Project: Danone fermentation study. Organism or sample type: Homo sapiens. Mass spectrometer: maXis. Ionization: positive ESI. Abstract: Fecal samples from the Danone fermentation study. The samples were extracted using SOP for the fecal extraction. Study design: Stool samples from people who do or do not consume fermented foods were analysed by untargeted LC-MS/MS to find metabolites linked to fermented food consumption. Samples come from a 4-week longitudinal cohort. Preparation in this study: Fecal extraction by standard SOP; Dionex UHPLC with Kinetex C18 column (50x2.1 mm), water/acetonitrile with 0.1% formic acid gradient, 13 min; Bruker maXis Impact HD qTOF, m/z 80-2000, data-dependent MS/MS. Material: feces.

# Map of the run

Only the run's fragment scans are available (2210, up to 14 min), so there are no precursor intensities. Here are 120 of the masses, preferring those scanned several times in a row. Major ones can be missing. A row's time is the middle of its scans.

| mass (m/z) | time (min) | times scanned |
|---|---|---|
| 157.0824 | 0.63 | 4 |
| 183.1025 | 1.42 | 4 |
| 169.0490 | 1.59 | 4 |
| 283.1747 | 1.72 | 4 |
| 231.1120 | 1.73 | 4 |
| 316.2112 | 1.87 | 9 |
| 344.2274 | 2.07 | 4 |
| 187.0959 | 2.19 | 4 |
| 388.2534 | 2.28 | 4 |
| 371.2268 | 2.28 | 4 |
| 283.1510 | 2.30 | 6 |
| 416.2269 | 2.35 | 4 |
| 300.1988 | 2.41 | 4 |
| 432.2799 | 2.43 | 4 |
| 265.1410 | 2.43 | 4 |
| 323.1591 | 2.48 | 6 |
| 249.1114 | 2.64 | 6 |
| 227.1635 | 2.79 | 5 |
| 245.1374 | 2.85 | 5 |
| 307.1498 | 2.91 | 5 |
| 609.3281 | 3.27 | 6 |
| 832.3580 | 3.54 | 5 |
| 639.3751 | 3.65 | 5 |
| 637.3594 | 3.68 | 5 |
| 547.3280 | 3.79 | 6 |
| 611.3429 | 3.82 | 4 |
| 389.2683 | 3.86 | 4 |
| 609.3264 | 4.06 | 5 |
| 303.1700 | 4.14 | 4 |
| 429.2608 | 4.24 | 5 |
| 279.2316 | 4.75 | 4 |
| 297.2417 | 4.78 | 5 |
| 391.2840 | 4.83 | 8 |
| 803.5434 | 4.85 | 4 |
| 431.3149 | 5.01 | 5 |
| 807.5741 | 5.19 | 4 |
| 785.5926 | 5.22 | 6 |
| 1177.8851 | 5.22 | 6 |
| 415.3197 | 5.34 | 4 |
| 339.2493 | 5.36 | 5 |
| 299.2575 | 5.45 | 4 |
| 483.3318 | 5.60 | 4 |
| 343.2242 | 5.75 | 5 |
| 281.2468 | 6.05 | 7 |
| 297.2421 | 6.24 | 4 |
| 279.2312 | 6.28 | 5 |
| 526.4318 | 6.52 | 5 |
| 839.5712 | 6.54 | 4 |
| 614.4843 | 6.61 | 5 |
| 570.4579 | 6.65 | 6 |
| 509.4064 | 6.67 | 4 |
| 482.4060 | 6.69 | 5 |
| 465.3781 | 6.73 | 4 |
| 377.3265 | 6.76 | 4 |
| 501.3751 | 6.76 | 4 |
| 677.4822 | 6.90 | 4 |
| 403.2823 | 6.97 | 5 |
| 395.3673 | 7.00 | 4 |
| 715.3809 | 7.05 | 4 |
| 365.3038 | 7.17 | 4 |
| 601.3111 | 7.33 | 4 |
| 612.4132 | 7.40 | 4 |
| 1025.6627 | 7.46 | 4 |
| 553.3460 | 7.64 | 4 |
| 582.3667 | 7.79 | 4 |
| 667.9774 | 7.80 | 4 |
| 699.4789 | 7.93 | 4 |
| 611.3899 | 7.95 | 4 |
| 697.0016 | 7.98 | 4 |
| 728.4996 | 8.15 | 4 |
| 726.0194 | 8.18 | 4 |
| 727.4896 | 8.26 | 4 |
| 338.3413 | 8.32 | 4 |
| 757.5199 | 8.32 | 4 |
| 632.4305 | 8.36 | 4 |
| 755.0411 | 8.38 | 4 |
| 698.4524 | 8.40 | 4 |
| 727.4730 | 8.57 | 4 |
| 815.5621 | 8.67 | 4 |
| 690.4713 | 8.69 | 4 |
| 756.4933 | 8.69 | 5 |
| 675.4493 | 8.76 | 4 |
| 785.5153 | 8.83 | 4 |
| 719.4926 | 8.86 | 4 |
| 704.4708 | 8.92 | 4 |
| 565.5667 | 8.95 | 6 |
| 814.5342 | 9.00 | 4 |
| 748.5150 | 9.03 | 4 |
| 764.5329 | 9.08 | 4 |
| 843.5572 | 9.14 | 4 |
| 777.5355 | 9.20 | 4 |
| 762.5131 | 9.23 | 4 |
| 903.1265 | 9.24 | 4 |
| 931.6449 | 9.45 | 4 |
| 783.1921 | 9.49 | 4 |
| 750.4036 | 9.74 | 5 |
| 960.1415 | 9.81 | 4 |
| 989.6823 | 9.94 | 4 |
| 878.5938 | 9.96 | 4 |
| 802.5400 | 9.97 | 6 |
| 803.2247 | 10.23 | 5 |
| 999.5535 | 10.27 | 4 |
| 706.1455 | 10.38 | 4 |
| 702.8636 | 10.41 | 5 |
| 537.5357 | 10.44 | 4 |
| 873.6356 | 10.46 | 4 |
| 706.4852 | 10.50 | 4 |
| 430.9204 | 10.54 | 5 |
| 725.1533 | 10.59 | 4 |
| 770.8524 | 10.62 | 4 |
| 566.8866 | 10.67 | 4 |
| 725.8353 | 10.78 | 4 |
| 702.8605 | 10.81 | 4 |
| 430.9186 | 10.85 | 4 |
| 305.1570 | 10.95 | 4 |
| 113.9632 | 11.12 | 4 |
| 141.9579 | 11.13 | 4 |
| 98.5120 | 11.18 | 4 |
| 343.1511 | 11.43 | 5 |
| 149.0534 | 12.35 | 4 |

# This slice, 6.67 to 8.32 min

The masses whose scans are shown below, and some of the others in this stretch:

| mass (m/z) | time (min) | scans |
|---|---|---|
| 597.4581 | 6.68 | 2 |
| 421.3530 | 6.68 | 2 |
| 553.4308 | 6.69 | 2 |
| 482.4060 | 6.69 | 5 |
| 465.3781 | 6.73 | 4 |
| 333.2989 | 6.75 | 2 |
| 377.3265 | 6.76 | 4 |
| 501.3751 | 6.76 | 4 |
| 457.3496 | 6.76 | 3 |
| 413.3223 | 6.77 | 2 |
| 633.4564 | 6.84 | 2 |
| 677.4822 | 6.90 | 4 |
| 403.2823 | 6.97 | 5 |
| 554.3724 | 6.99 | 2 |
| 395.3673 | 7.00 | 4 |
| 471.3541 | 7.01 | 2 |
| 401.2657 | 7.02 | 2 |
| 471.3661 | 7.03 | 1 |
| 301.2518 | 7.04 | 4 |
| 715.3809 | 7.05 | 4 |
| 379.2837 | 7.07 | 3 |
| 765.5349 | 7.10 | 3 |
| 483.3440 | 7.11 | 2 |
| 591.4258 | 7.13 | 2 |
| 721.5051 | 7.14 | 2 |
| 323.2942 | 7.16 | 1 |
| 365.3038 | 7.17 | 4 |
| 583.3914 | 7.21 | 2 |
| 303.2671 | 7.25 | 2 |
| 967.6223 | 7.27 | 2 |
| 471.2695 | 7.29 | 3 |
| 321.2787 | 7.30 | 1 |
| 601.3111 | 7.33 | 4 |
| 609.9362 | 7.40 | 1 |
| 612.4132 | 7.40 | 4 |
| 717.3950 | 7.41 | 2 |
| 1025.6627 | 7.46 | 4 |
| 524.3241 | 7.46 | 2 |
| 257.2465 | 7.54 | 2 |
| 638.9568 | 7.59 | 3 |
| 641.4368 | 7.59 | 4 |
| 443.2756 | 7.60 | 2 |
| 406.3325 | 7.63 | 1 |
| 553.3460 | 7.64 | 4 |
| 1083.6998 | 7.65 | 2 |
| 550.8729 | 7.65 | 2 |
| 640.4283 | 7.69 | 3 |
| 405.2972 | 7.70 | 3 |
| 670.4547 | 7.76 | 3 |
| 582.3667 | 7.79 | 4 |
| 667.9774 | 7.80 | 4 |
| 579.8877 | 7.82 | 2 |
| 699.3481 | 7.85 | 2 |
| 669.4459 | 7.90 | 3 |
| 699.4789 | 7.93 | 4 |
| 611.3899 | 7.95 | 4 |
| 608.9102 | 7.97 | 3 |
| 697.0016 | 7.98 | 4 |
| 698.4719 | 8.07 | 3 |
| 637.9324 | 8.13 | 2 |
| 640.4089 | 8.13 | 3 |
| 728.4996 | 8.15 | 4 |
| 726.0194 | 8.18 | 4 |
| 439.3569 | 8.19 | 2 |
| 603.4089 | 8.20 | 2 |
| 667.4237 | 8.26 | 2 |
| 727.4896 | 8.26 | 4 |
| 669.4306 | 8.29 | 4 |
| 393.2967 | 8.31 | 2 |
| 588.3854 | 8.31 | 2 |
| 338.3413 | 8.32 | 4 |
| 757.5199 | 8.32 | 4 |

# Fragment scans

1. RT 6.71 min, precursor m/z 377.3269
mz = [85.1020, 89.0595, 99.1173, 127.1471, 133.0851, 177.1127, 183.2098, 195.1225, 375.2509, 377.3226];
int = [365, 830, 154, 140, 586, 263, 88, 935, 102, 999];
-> Likely formula C21H44O5 ([M+H]+, ion C21H45O5+). Estimated probability 0.96.
Possible structures for C21H44O5 [M+H]+ (probability): 2-[2-[2-(2-tridecoxyethoxy)ethoxy]ethoxy]ethanol, CCCCCCCCCCCCCOCCOCCOCCOCCO 0.43; 2-[2-[2-[2-(11-methyldodecoxy)ethoxy]ethoxy]ethoxy]ethanol, CC(C)CCCCCCCCCCOCCOCCOCCOCCO 0.05; something else 0.52
Annotated peaks: m/z 377.3226 precursor; m/z 195.1225 C8H19O5+; m/z 183.2098 C13H27+; m/z 127.1471 C9H19+; m/z 99.1173 C7H15+

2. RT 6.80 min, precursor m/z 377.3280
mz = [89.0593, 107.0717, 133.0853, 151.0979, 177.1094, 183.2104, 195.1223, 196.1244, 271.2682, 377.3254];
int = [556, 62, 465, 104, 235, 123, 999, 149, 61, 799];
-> Likely formula C21H44O5 ([M+H]+, ion C21H45O5+). Estimated probability 0.96.
Possible structures for C21H44O5 [M+H]+ (probability): 2-[2-[2-(2-tridecoxyethoxy)ethoxy]ethoxy]ethanol, CCCCCCCCCCCCCOCCOCCOCCOCCO 0.43; 2-[2-[2-[2-(11-methyldodecoxy)ethoxy]ethoxy]ethoxy]ethanol, CC(C)CCCCCCCCCCOCCOCCOCCOCCO 0.05; something else 0.52
Annotated peaks: m/z 377.3254 precursor; m/z 195.1223 C8H19O5+; m/z 183.2104 C13H27+

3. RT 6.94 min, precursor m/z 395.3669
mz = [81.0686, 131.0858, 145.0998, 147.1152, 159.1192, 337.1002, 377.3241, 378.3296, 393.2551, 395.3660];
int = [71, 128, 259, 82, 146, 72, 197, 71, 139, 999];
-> Tentative composition C29H47+.

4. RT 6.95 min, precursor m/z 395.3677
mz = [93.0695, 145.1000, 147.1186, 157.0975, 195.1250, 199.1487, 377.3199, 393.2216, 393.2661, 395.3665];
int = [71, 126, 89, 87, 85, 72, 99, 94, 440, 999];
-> Tentative composition C29H47+. This scan alone may not settle the call.

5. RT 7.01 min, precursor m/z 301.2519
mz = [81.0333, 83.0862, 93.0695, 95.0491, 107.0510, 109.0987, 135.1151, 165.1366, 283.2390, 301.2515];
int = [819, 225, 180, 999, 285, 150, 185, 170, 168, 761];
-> The ion is C21H33O+. Estimated probability 0.97.
Annotated peaks: m/z 301.2515 precursor; m/z 95.0491 C6H7O+; m/z 93.0695 C7H9+; m/z 81.0333 C5H5O+

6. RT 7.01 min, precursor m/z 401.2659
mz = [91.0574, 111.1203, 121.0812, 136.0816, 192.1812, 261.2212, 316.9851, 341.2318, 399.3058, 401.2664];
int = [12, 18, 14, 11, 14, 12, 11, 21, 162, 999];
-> The ion is C23H38NaO4+. This ion alone may not settle the call.

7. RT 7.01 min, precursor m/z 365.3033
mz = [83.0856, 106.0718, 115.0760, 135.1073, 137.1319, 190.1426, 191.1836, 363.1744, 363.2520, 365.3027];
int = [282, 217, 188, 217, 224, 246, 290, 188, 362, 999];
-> The ion is C23H41O3+. This scan alone may not settle the call.

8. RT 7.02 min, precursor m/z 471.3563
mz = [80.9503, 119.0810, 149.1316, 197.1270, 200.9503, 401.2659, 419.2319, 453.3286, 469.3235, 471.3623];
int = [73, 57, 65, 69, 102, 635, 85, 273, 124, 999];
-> Small ions: 149.1316 C11H17+, 119.0810 C4H11N2O2+.

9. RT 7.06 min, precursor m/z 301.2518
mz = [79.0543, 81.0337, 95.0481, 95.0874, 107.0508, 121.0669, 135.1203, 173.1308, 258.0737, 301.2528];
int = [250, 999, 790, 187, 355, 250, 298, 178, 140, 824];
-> Tentative composition C21H33O+. Estimated probability 0.86.
Possible structures for C21H32O [M+H]+ (probability): 2-[(1E,8Z,11Z)-heptadeca-1,8,11-trienyl]furan, CCCCCC=CCC=CCCCCCC=Cc1ccco1 0.14; 2-heptadeca-1,3,5-trienylfuran, CCCCCCCCCCCC=CC=CC=Cc1ccco1 0.06; something else 0.80
Annotated peaks: m/z 301.2528 precursor; m/z 173.1308 C13H17+; m/z 95.0481 C6H7O+; m/z 81.0337 C5H5O+; m/z 79.0543 C6H7+

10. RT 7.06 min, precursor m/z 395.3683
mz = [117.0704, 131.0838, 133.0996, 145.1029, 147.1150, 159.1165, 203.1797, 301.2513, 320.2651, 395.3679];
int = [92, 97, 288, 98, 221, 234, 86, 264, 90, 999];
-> Tentative composition C29H47+. This scan alone may not settle the call.

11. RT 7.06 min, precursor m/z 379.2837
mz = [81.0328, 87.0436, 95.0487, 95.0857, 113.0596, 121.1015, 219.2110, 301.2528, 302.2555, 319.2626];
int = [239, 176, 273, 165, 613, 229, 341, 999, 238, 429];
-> The ion is C23H39O4+. Estimated probability 1.00.
Annotated peaks: m/z 319.2626 C21H35O2+ loss of C2H4O2; m/z 301.2528 C21H33O+ loss of C2H6O3; m/z 219.2110 C16H27+; m/z 121.1015 C9H13+; m/z 113.0596 C6H9O2+; m/z 95.0857 C7H11+; m/z 95.0487 C6H7O+; m/z 87.0436 C4H7O2+; m/z 81.0328 C5H5O+

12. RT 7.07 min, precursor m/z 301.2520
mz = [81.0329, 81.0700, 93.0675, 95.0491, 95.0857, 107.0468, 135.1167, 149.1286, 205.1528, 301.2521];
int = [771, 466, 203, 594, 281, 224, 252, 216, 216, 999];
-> The ion is C21H33O+. Estimated probability 0.99.
Annotated peaks: m/z 301.2521 precursor; m/z 135.1167 C10H15+; m/z 95.0857 C7H11+; m/z 95.0491 C6H7O+; m/z 81.0700 C6H9+; m/z 81.0329 C5H5O+

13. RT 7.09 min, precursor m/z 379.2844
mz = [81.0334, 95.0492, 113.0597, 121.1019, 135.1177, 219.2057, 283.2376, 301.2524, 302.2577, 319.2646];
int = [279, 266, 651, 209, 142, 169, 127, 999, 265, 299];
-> Likely formula C23H38O4 ([M+H]+, ion C23H39O4+). This scan alone may not settle the call. Estimated probability 0.81.
Possible structures for C23H38O4 [M+H]+ (probability): Persenone A, CCCCCC=CCC=CCCCCCC=CC(=O)CC(O)COC(C)=O 0.39; something else 0.61
Annotated peaks: m/z 301.2524 C21H33O+ loss of C2H6O3; m/z 113.0597 C6H9O2+; m/z 95.0492 C6H7O+; m/z 81.0334 C5H5O+

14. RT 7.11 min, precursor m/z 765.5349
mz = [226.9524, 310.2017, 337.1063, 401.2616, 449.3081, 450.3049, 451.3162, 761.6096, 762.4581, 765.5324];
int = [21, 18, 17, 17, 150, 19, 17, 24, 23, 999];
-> Unknown.

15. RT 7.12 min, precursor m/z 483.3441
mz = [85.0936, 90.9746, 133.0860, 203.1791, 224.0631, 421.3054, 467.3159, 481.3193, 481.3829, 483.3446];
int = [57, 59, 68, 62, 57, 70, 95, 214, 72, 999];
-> Tentative composition C31H47O4+. This scan alone may not settle the call.

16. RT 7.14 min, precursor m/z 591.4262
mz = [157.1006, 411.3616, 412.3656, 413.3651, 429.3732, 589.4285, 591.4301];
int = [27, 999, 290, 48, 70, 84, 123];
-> Likely formula C35H58O7 ([M+H]+, ion C35H59O7+). Estimated probability 0.95.
Possible structures for C35H58O7 [M+H]+ (probability): CCC(CCC(C)C1CCC2C3C(=O)C=C4CC(OC5OC(CO)C(O)C(O)C5O)CCC4(C)C3CCC12C)C(C)C 0.47; something else 0.53
Annotated peaks: m/z 591.4301 precursor; m/z 429.3732 C29H49O2+; m/z 411.3616 C29H47O+

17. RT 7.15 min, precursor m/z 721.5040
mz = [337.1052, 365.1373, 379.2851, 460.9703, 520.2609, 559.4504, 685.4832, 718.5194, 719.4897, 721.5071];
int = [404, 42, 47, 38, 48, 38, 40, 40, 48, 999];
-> Tentative composition C36H74NaO12+. This ion alone may not settle the call.

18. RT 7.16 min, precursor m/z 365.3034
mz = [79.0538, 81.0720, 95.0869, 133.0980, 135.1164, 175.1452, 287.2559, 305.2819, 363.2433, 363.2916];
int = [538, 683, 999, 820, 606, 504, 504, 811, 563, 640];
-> Tentative composition C23H41O3+.

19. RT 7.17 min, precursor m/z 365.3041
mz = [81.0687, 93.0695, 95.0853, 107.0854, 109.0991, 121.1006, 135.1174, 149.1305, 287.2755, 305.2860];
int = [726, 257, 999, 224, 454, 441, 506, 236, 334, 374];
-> The ion is C23H41O3+. This scan alone may not settle the call.

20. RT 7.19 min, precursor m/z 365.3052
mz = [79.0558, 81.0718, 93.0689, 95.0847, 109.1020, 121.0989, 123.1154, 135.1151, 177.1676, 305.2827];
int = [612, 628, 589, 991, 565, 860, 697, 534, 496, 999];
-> The ion is C23H41O3+.

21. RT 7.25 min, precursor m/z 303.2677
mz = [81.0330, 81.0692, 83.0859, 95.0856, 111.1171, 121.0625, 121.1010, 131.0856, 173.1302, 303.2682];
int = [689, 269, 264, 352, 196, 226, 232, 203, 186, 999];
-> The ion is C21H35O+. Estimated probability 1.00.
Possible structures for C21H34O [M+H]+ (probability): 2-[(8Z,11Z)-heptadeca-8,11-dienyl]furan, CCCCCC=CCC=CCCCCCCCc1ccco1 0.11; something else 0.89
Annotated peaks: m/z 303.2682 precursor; m/z 131.0856 C10H11+; m/z 121.1010 C9H13+; m/z 111.1171 C8H15+; m/z 95.0856 C7H11+; m/z 83.0859 C6H11+; m/z 81.0692 C6H9+; m/z 81.0330 C5H5O+

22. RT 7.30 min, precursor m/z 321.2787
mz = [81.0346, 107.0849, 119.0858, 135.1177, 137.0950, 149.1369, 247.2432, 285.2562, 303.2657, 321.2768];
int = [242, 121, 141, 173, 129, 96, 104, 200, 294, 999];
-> [M+H]+ of C21H36O2; best candidate, uncertain: pregnanediol, CC(O)C1CCC2C3CCC4CC(O)CCC4(C)C3CCC12C.

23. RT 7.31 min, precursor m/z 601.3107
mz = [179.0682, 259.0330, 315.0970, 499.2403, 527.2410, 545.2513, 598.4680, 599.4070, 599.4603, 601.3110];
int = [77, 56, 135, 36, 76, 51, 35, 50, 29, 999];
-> The ion is C28H51NaO10P+. This scan alone may not settle the call.

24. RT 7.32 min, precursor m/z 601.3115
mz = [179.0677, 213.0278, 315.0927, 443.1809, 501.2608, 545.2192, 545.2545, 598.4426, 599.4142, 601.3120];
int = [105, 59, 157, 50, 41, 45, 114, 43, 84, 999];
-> Tentative composition C28H51NaO10P+. This scan alone may not settle the call.

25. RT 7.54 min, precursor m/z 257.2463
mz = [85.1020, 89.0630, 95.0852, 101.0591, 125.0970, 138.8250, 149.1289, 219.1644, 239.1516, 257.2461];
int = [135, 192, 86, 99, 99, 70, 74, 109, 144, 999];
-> Likely formula C16H32O2 ([M+H]+, ion C16H33O2+).

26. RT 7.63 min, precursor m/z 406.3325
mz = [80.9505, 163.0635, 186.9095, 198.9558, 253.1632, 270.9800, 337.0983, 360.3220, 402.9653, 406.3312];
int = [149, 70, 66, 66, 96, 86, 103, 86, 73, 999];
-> Tentative composition C25H44NO3+. This scan alone may not settle the call.

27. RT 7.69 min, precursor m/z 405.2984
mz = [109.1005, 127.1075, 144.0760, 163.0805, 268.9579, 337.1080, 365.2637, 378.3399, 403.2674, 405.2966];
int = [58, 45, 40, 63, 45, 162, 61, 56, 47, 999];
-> Small ions: 144.0760 C5H10N3O2+, 109.1005 C8H13+.

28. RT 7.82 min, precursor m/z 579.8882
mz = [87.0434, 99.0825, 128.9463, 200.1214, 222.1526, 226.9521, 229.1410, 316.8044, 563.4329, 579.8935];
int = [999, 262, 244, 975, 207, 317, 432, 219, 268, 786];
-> Small ions: 87.0434 C4H7O2+.

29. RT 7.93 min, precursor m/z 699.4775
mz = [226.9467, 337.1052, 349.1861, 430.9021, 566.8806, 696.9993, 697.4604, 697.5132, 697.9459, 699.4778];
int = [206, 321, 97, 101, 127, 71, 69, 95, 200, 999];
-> Tentative composition C40H68NaO8+. This ion alone may not settle the call.

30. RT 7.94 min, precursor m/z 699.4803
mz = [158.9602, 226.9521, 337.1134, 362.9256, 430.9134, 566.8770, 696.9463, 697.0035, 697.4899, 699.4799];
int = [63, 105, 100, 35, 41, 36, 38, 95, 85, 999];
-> Tentative composition C40H68NaO8+. This ion alone may not settle the call.

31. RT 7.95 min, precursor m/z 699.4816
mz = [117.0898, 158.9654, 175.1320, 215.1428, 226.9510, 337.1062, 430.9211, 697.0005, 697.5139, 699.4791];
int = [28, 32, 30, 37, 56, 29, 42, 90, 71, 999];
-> Tentative composition C40H68NaO8+. This ion alone may not settle the call.

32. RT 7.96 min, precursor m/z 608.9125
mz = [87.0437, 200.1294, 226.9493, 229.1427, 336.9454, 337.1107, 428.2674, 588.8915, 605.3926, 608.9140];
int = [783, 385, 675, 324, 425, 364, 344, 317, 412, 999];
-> Small ions: 87.0437 C4H7O2+.

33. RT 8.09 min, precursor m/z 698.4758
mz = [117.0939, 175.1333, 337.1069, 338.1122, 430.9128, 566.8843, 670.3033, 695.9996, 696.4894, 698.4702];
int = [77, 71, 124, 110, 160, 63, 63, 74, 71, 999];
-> Tentative composition C38H69NO8P+.

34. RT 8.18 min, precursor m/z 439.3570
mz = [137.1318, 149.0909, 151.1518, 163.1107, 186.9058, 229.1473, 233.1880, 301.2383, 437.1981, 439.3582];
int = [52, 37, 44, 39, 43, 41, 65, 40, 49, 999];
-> The ion is C30H47O2+.

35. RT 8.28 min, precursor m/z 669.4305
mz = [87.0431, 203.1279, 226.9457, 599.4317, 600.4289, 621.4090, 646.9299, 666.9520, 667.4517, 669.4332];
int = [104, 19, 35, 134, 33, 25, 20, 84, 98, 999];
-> Small ions: 87.0431 C4H7O2+.

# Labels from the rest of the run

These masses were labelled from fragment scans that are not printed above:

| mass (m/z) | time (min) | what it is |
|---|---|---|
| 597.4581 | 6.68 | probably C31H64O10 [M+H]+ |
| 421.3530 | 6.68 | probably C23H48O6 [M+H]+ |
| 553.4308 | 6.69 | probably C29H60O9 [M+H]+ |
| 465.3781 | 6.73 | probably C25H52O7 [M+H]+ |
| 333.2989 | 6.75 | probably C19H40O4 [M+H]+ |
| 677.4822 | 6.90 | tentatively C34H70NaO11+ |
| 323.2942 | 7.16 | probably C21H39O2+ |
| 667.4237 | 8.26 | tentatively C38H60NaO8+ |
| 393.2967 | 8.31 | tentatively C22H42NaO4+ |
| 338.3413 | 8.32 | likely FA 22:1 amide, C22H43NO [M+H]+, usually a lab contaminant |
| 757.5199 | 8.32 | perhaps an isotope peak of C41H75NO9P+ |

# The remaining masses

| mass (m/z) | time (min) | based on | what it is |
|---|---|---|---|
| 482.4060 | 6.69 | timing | probably [M+NH4]+ of the molecule that gives 465.3781 (C25H52O7) |
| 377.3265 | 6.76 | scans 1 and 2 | probably C21H44O5 [M+H]+ |
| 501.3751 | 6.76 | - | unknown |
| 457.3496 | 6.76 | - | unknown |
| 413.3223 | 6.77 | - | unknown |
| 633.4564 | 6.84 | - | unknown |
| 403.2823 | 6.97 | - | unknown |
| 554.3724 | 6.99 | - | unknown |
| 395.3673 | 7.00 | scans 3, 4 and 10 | tentatively C29H47+ |
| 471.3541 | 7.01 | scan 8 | unknown |
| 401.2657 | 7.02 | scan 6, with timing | probably [M+Na]+ of the molecule that gives 379.2837 (C23H38O4) |
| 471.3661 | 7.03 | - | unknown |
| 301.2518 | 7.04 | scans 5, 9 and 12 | C21H33O+ |
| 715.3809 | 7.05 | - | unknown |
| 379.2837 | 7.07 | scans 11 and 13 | probably C23H38O4 [M+H]+ |
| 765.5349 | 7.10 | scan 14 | unknown |
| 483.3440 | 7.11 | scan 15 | tentatively C31H47O4+ |
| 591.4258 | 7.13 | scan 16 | probably C35H58O7 [M+H]+ |
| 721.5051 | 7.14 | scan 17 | tentatively C36H74NaO12+ |
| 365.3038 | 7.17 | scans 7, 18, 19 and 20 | probably C23H41O3+ |
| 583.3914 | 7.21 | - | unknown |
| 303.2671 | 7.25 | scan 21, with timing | probably [M+H-H2O]+ of the molecule that gives 321.2787 (tentatively pregnanediol) |
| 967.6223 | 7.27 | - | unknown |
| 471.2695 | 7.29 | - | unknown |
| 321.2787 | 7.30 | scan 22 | tentatively pregnanediol, C21H36O2 [M+H]+ |
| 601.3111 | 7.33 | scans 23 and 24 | probably C28H51NaO10P+ |
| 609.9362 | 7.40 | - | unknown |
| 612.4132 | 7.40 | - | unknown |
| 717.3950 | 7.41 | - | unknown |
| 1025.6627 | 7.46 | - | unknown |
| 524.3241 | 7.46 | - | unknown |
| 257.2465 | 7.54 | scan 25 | probably C16H32O2 [M+H]+ |
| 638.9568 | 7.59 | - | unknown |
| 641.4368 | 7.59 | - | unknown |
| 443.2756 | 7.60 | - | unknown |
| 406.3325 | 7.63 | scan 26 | tentatively C25H44NO3+ |
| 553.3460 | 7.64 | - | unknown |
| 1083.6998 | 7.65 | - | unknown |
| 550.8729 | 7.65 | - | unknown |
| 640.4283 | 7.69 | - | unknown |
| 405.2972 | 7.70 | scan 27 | unknown |
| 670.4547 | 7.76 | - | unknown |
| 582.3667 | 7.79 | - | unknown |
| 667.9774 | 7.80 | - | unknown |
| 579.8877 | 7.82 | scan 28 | unknown |
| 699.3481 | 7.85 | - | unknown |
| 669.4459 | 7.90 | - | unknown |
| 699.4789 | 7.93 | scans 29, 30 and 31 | tentatively C40H68NaO8+ |
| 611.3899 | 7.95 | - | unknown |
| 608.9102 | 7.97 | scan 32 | unknown |
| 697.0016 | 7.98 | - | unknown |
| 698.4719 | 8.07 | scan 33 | tentatively C38H69NO8P+ |
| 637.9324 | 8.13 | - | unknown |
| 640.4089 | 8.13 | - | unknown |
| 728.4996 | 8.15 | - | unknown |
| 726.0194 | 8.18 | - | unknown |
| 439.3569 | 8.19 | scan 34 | probably C30H47O2+ |
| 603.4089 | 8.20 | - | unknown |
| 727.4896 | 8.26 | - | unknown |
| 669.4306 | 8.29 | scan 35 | unknown |
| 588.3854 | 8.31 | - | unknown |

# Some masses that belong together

- At 6.73 min, 2 masses probably come from one molecule, C25H52O7: 465.3781 [M+H]+ and 482.4060 [M+NH4]+.
- At 7.07 min, 2 masses probably come from one molecule, C23H38O4: 379.2837 [M+H]+ and 401.2657 [M+Na]+.
- At 7.30 min, 2 masses probably come from one molecule, tentatively pregnanediol (C21H36O2): 321.2787 [M+H]+ and 303.2671 [M+H-H2O]+.